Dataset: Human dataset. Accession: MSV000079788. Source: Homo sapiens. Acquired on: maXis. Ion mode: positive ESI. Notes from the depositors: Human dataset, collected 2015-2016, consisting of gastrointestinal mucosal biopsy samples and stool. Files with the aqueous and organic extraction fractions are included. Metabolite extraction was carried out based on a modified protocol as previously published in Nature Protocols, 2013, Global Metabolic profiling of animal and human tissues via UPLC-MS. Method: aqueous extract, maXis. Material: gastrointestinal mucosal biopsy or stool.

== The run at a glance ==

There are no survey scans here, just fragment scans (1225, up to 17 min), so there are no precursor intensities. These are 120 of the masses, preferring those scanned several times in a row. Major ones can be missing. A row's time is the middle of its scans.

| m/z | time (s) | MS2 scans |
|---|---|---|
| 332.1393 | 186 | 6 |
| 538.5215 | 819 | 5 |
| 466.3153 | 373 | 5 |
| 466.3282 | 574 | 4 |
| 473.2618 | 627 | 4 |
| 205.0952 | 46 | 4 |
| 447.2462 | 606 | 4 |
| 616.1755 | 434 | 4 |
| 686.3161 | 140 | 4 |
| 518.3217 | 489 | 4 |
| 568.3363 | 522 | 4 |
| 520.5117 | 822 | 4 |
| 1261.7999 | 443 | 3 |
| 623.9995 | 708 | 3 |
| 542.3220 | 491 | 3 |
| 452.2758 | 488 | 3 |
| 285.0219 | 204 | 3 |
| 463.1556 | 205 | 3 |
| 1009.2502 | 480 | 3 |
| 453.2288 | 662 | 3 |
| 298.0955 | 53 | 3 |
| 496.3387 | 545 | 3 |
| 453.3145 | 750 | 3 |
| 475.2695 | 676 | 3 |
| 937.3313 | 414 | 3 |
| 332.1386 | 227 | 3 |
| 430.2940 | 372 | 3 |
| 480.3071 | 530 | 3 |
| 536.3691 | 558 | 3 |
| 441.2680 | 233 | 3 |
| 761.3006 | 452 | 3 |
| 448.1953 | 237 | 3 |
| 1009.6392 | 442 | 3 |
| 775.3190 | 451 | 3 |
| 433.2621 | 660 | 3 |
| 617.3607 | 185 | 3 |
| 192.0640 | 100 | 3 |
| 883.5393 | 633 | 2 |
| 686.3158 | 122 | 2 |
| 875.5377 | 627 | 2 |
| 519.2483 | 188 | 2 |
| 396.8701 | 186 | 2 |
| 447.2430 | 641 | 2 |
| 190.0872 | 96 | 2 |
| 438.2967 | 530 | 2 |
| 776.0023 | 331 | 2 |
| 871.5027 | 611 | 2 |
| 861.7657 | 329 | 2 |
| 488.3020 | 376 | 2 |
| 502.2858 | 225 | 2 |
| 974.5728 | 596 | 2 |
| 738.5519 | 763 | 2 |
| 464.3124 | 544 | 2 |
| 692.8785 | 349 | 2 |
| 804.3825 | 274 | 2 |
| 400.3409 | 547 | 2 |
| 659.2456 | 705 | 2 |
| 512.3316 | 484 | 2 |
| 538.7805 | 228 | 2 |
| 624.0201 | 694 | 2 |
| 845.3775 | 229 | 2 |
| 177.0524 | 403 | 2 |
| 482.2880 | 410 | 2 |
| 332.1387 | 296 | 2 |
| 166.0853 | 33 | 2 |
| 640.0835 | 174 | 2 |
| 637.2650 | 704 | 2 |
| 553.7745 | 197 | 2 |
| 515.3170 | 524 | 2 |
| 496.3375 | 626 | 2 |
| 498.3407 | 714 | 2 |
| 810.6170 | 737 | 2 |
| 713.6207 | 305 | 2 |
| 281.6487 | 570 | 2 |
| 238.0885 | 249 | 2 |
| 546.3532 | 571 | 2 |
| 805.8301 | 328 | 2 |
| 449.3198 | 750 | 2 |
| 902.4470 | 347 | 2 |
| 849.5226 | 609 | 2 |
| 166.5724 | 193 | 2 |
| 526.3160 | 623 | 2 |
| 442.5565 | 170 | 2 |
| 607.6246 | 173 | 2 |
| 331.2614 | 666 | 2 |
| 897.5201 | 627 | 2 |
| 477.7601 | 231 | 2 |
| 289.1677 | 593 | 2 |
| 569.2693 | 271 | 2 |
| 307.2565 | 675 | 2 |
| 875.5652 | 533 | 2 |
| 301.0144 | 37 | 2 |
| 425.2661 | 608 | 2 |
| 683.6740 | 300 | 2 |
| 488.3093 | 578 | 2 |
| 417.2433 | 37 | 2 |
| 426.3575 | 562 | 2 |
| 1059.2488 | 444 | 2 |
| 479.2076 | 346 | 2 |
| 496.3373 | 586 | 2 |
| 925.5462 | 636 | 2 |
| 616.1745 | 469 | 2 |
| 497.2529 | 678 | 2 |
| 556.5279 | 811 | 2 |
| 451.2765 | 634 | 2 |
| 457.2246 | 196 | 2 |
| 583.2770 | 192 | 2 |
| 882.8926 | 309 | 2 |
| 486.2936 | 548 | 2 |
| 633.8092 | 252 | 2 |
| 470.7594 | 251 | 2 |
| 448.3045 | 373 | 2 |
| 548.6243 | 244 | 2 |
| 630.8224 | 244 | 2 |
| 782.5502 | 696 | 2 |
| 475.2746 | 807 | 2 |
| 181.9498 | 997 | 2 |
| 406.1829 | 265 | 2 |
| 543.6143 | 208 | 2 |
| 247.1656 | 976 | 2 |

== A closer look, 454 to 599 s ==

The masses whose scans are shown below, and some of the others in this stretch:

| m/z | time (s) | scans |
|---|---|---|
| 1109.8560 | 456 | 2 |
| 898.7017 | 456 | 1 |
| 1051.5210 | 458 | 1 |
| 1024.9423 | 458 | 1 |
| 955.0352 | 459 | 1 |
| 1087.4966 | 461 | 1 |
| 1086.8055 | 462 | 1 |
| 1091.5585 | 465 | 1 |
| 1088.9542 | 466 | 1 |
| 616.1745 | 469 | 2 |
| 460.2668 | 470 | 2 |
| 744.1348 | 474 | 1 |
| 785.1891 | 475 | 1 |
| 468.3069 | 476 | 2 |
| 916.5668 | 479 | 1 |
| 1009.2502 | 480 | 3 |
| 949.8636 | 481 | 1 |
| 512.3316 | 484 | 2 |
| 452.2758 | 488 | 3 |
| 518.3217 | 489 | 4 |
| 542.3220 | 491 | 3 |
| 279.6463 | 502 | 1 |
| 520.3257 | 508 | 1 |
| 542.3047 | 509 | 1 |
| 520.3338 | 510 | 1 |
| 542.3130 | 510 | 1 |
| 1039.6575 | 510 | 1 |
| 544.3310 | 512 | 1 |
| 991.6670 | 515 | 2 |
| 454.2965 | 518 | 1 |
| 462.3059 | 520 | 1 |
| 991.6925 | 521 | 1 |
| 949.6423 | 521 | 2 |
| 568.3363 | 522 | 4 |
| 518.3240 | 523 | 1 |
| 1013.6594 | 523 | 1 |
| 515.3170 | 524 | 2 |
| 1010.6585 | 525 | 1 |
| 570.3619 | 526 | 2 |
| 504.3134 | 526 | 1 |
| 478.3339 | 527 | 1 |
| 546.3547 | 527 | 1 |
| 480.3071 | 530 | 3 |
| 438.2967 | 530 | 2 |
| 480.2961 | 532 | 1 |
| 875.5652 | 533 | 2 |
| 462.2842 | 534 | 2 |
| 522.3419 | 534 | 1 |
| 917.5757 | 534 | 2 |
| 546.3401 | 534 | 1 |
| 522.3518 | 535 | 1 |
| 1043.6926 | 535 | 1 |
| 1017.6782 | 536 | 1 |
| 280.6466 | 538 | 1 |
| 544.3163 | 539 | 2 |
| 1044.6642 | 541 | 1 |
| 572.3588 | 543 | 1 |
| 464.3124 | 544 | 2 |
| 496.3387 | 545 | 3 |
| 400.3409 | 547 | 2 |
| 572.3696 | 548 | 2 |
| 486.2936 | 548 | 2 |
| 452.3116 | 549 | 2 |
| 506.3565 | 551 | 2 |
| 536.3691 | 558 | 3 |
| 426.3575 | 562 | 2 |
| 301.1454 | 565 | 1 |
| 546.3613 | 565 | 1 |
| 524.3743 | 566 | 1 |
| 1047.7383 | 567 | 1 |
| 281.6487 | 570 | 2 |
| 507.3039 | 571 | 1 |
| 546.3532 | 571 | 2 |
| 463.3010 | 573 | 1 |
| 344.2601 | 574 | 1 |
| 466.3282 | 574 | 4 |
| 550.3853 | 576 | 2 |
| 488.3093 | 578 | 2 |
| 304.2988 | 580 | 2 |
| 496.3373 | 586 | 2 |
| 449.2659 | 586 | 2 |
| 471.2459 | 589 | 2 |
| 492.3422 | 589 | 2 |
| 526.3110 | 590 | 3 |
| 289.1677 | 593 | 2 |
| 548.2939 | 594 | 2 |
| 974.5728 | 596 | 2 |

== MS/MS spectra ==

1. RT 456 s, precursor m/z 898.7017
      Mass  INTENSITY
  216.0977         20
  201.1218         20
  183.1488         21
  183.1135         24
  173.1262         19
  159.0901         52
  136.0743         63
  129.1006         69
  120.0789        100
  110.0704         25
No confident match or formula.

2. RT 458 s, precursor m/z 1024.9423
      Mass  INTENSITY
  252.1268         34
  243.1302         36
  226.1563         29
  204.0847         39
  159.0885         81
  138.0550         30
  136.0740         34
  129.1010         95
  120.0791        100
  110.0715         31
Unassigned.

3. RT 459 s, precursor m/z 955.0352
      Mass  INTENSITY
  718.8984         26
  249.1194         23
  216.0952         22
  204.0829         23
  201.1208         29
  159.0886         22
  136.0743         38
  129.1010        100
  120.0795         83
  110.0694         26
Not annotated.

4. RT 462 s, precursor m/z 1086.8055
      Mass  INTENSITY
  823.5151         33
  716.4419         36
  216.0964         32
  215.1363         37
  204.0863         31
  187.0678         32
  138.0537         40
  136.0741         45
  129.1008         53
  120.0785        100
Unassigned.

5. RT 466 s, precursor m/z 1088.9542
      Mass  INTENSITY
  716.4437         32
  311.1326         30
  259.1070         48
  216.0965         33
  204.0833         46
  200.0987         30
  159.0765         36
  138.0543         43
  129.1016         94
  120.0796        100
Ion formula probably C71H126NO6+. Some main peaks are unassigned, so the spectrum may be mixed.

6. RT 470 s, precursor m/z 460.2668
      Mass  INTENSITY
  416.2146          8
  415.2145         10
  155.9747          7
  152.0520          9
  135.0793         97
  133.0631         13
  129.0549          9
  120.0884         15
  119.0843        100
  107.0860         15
The ion is C26H38NO6+. This scan alone may not settle the call. Estimated probability 0.96.
Peaks: 107.0860 = C8H11+; 119.0843 = C9H11+; 129.0549 = C6H9O3+; 133.0631 = C9H9O+; 135.0793 = C9H11O+

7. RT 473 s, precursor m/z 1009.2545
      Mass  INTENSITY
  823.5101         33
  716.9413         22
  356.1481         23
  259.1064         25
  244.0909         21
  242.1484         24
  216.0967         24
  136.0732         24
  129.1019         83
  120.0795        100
No annotation.

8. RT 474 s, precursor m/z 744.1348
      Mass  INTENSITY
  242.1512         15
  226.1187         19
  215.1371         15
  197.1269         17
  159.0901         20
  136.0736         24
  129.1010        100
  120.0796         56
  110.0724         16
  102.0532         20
Fragments with one fitting formula: 102.0532 C4H8NO2+.

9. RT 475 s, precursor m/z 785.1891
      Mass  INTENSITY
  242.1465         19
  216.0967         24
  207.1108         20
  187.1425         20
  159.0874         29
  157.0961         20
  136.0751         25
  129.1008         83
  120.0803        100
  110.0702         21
Unassigned.

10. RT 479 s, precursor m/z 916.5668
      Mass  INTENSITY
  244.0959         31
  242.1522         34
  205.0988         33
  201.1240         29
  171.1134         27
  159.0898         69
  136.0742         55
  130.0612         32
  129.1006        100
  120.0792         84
Not annotated.

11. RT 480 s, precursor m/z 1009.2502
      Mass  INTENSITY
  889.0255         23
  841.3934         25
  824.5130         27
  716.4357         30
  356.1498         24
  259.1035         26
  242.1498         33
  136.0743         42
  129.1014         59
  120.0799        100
No annotation.

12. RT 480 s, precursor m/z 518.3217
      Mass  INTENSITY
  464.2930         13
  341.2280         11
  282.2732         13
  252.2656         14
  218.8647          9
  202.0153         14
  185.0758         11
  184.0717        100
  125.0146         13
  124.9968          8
Ion formula probably C26H49NO7P+. Estimated probability 0.90. Likely class: Glycerophospholipids.
Peaks: 184.0717 = C5H15NO4P+; 252.2656 = C17H34N+; 464.2930 = C26H43NO4P+ loss of 3 H2O

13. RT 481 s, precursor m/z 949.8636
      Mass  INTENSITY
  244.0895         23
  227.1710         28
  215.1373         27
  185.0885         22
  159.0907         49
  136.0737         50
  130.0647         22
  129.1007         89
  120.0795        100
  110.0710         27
Fragments with one fitting formula: 130.0647 C9H8N+. Often a marker: 130.0647 (indole methylene); isomers are possible.

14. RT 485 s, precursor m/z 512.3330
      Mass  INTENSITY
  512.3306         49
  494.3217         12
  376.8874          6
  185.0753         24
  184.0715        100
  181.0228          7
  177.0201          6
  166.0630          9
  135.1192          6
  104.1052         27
Ion C24H51NO8P+, likely [M+H]+ of C24H50NO8P; structure open. Estimated probability 0.71. Likely class: Glycerophospholipids.
Peaks: 104.1052 = C5H14NO+; 184.0715 = C5H15NO4P+; 494.3217 = C24H49NO7P+ loss of H2O; 512.3306 = precursor

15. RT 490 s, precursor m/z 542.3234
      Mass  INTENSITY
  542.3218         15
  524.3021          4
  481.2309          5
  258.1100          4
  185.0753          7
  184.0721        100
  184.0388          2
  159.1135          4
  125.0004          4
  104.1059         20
Likely the lipid LPC 20:5 (C28H48NO7P, [M+H]+). Estimated probability 0.80.
Peaks: 104.1059 = C5H14NO+; 125.0004 = C2H6O4P+; 184.0721 = C5H15NO4P+; 542.3218 = precursor

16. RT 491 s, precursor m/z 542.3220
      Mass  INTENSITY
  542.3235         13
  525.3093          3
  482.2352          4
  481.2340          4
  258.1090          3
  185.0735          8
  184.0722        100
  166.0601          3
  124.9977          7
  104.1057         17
Likely the lipid LPC 20:5 (C28H48NO7P, [M+H]+). Estimated probability 0.79.
Peaks: 104.1057 = C5H14NO+; 124.9977 = C2H6O4P+; 184.0722 = C5H15NO4P+; 542.3235 = precursor

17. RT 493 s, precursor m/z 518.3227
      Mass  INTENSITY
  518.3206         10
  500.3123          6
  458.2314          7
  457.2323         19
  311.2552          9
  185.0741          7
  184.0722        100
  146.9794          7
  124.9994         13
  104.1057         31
Ion C26H49NO7P+, likely [M+H]+ of C26H48NO7P; structure open. Estimated probability 0.93. Likely class: Glycerophospholipids.
Peaks: 104.1057 = C5H14NO+; 124.9994 = C2H6O4P+; 184.0722 = C5H15NO4P+; 311.2552 = C19H35O3+; 500.3123 = C26H47NO6P+ loss of H2O; 518.3206 = precursor

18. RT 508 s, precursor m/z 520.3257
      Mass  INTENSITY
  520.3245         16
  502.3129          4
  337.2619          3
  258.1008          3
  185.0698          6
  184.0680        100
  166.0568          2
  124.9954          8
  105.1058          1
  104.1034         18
Ion formula probably C24H50NNaO7P+. What was isolated is the M+2 isotope of that ion. Estimated probability 0.55.

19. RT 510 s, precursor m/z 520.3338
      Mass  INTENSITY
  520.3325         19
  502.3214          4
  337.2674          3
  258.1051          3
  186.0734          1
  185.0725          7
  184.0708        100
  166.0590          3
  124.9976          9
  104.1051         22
Ion C26H51NO7P+, likely [M+H]+ of C26H50NO7P; structure open. Estimated probability 0.98. Likely class: Glycerophospholipids.
Peaks: 104.1051 = C5H14NO+; 124.9976 = C2H6O4P+; 184.0708 = C5H15NO4P+; 502.3214 = C26H49NO6P+ loss of H2O; 520.3325 = precursor

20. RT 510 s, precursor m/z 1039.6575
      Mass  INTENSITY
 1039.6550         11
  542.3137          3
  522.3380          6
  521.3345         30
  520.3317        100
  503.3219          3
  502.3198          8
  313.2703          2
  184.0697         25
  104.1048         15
Comes out with scan 19, and the two masses fit one molecule, C26H50NO7P, as [M+H]+ there and [2M+H]+ here. The ion is then C52H101N2O14P2+.

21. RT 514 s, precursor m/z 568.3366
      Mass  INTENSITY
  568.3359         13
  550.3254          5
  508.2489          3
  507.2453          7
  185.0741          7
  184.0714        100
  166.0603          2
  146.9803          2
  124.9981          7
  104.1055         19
Likely the lipid LPC 22:6 (C30H50NO7P, [M+H]+). Estimated probability 0.86.
Peaks: 104.1055 = C5H14NO+; 124.9981 = C2H6O4P+; 184.0714 = C5H15NO4P+; 550.3254 = C30H49NO6P+ loss of H2O; 568.3359 = precursor

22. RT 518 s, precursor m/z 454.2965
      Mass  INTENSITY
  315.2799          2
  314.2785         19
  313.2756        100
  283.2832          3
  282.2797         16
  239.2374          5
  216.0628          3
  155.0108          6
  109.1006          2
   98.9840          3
The ion is C21H45NO7P+.

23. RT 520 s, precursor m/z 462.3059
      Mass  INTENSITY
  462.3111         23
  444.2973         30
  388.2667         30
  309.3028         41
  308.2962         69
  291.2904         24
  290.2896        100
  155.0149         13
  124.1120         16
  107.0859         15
Precursor loses H2O to 444.2973. Fragments with one fitting formula: 124.1120 C8H14N+, 107.0859 C8H11+.

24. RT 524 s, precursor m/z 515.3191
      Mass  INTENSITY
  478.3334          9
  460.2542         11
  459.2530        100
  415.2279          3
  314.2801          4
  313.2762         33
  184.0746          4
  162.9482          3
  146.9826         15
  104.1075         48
Precursor loses C4H8 to 459.2530. Fragments with one fitting formula: 104.1075 C5H14NO+. Often a marker: 104.1075 (choline); isomers are possible.

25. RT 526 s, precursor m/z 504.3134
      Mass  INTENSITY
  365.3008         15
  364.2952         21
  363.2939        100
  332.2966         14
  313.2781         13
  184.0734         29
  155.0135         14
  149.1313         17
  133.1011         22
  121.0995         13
Precursor loses C2H8NO4P to 363.2939. Fragments with one fitting formula: 133.1011 C10H13+.

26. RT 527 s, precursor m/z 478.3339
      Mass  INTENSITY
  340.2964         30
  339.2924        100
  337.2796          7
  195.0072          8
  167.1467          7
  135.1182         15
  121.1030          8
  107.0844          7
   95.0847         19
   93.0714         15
Ion formula probably C28H48NO3S+. Estimated probability 0.60.
Peaks: 95.0847 = C7H11+; 107.0844 = C8H11+

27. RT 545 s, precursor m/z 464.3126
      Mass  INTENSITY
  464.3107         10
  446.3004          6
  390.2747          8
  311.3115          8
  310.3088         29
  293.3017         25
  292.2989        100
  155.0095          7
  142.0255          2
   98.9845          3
C23H46NO6P, seen as [M+H]+: LPE O-18:2. Compound class: ether lysophosphatidylethanolamine.
Peaks: 155.0095 = C3H8O5P+; 292.2989 = C20H38N+; 310.3088 = C20H40NO+; 390.2747 = C20H41NO4P+ loss of C3H6O2; 446.3004 = C23H45NO5P+ loss of H2O; 464.3107 = precursor

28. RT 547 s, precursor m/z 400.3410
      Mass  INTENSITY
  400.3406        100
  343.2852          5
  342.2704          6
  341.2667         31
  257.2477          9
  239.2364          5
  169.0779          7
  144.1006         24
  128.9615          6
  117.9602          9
The ion is C23H46NO4+.

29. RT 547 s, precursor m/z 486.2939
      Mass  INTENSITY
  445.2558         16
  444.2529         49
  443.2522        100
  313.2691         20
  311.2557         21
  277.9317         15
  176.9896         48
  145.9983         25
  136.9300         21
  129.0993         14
Elutes with scan 27, and together they fit one molecule, C23H46NO6P, as [M+H]+ there and [M+Na]+ here. A weak lead: LPE O-18:2, C23H46NO6P, [M+Na]+. This scan alone may not settle the call. Estimated probability 0.54.
Peaks: 176.9896 = C3H7NaO5P+; 313.2691 = C19H37O3+; 443.2522 = C21H41NaO6P+ loss of C2H5N

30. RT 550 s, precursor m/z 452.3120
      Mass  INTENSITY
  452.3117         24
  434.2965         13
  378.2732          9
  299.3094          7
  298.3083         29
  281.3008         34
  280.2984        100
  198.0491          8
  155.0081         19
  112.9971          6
Ion formula probably C22H47NO6P+. Estimated probability 0.87.
Peaks: 155.0081 = C3H8O5P+; 280.2984 = C19H38N+; 298.3083 = C19H40NO+; 378.2732 = C19H41NO4P+ loss of C3H6O2; 434.2965 = C22H45NO5P+ loss of H2O; 452.3117 = precursor

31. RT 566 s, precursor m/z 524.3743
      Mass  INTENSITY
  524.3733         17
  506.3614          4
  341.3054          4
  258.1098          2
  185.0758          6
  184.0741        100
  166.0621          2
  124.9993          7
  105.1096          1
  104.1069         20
LPC 18:0, C26H54NO7P, [M+H]+ (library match). (lysophosphatidylcholine).
Peaks: 104.1069 = C5H14NO+; 124.9993 = C2H6O4P+; 166.0621 = C5H13NO3P+; 506.3614 = C26H53NO6P+ loss of H2O; 524.3733 = precursor

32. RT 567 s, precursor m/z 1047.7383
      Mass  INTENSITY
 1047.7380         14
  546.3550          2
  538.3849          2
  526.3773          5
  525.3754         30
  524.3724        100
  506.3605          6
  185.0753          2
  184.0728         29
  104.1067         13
Appears at about the same time as scan 31, and the two masses fit one molecule, C26H54NO7P, as [M+H]+ there and [2M+H]+ here. So this ion is probably C52H109N2O14P2+.

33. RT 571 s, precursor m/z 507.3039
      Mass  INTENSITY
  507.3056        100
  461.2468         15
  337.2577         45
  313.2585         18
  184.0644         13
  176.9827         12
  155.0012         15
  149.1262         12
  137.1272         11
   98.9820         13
Fragments with one fitting formula: 149.1262 C6H17N2O2+.

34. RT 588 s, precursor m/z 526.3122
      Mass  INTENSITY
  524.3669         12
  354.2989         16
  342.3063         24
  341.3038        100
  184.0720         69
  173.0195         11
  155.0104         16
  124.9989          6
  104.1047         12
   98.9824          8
[M+H]+ of LPS 18:0, C24H48NO9P. Estimated probability 0.93.
Peaks: 98.9824 = H4O4P+; 124.9989 = C2H6O4P+; 173.0195 = C3H10O6P+; 184.0720 = C5H15NO4P+; 341.3038 = C21H41O3+; 354.2989 = C21H40NO3+

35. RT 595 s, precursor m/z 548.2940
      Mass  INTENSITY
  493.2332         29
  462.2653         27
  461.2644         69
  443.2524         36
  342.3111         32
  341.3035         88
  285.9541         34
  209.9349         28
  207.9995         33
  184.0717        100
Appears at about the same time as scan 34, and the two masses fit one molecule, C24H48NO9P, as [M+H]+ there and [M+Na]+ here. That would make the ion C24H48NNaO9P+.
Peaks: 341.3035 = C21H41O3+; 342.3111 = C22H41NNa+

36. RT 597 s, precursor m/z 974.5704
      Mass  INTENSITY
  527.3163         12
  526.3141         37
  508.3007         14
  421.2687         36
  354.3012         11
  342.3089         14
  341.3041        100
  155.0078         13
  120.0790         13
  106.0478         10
Fragments with one fitting formula: 106.0478 C3H8NO3+.

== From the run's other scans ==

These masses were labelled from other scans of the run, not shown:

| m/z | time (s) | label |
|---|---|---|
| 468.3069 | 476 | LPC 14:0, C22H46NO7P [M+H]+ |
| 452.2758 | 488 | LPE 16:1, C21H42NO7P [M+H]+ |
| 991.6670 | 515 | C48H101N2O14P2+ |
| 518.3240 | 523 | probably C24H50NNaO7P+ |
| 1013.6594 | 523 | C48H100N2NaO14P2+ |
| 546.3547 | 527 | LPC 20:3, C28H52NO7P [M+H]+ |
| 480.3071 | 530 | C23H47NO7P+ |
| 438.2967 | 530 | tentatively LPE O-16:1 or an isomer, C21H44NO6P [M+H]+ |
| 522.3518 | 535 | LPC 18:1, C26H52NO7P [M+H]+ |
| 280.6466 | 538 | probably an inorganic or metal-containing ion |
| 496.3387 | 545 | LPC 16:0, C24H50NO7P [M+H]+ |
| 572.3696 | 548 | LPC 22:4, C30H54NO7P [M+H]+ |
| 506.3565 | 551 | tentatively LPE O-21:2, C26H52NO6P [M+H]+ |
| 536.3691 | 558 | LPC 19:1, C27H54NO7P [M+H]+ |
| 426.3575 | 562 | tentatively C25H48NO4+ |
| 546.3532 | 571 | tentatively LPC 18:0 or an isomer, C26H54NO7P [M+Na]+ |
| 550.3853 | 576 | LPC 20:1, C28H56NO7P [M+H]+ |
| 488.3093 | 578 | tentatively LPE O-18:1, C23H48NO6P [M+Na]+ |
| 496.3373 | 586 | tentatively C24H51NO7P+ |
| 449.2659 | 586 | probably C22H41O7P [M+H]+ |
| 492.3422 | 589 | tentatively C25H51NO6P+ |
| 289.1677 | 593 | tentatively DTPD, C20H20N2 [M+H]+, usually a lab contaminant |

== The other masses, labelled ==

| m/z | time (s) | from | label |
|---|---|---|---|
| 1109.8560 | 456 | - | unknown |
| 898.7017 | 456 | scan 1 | unknown |
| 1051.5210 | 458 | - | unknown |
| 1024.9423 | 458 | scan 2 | unknown |
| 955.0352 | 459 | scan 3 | unknown |
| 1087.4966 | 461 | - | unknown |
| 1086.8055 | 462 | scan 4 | unknown |
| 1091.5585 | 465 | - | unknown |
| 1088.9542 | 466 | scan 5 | tentatively C71H126NO6+ (the spectrum may be mixed) |
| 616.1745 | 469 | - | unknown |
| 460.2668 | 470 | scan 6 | probably C26H38NO6+ |
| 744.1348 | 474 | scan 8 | unknown |
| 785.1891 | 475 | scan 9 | unknown |
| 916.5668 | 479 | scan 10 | unknown |
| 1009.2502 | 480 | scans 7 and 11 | unknown |
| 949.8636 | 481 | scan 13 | unknown |
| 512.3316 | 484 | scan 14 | probably C24H50NO8P [M+H]+ |
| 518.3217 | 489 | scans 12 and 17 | probably C26H48NO7P [M+H]+ |
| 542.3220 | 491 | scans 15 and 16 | likely LPC 20:5, C28H48NO7P [M+H]+ |
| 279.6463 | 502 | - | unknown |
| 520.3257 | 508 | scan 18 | perhaps an isotope peak of C24H50NNaO7P+ |
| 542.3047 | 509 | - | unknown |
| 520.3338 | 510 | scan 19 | probably C26H50NO7P [M+H]+ |
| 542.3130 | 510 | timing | probably [M+Na]+ of the molecule that gives 520.3338 (C26H50NO7P) |
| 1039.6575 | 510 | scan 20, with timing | probably [2M+H]+ of the molecule that gives 520.3338 (C26H50NO7P) |
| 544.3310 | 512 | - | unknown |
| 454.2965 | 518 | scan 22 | probably C21H45NO7P+ |
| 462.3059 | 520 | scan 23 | unknown |
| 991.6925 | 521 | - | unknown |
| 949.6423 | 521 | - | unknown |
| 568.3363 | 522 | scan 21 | likely LPC 22:6, C30H50NO7P [M+H]+ |
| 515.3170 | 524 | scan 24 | unknown |
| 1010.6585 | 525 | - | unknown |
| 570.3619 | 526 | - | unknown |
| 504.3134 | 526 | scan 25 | unknown |
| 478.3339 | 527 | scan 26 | tentatively C28H48NO3S+ |
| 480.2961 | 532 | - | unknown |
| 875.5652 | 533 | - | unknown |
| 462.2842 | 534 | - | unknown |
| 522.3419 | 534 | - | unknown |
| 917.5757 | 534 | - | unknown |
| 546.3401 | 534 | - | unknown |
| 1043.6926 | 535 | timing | probably [2M+H]+ of the molecule that gives 522.3518 (LPC 18:1) |
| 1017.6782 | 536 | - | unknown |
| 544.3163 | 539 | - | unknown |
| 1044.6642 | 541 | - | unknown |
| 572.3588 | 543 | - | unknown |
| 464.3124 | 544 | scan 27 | putatively LPE O-18:2, C23H46NO6P [M+H]+ |
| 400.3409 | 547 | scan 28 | probably C23H46NO4+ |
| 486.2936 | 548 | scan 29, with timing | probably [M+Na]+ of the molecule that gives 464.3124 (putatively LPE O-18:2) |
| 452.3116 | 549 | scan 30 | tentatively C22H47NO6P+ |
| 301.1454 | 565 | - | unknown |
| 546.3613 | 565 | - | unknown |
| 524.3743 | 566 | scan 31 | putatively LPC 18:0, C26H54NO7P [M+H]+ |
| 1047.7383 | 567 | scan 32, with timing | probably [2M+H]+ of the molecule that gives 524.3743 (putatively LPC 18:0) |
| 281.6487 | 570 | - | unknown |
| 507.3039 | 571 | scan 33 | unknown |
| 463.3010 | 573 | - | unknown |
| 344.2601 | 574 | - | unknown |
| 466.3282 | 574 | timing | probably [M+H]+ of the molecule that gives 488.3093 (tentatively LPE O-18:1) |
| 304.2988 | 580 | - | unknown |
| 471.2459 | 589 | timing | probably [M+Na]+ of the molecule that gives 449.2659 (C22H41O7P) |
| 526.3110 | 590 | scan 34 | LPS 18:0, C24H48NO9P [M+H]+ |
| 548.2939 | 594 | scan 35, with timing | probably [M+Na]+ of the molecule that gives 526.3110 (LPS 18:0) |
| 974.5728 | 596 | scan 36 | unknown |

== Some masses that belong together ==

- At 510 s, 3 masses probably come from one molecule, C26H50NO7P: 520.3338 [M+H]+, 542.3130 [M+Na]+ and 1039.6575 [2M+H]+.
- At 535 s, 2 masses probably come from one molecule, LPC 18:1 (C26H52NO7P): 522.3518 [M+H]+ and 1043.6926 [2M+H]+.
- At 544 s, 2 masses probably come from one molecule, putatively LPE O-18:2 (C23H46NO6P): 464.3124 [M+H]+ and 486.2936 [M+Na]+.
- At 566 s, 2 masses probably come from one molecule, putatively LPC 18:0 (C26H54NO7P): 524.3743 [M+H]+ and 1047.7383 [2M+H]+.
- At 578 s, 2 masses probably come from one molecule, tentatively LPE O-18:1 (C23H48NO6P): 488.3093 [M+Na]+ and 466.3282 [M+H]+.
- At 586 s, 2 masses probably come from one molecule, C22H41O7P: 449.2659 [M+H]+ and 471.2459 [M+Na]+.
- At 590 s, 2 masses probably come from one molecule, LPS 18:0 (C24H48NO9P): 526.3110 [M+H]+ and 548.2939 [M+Na]+.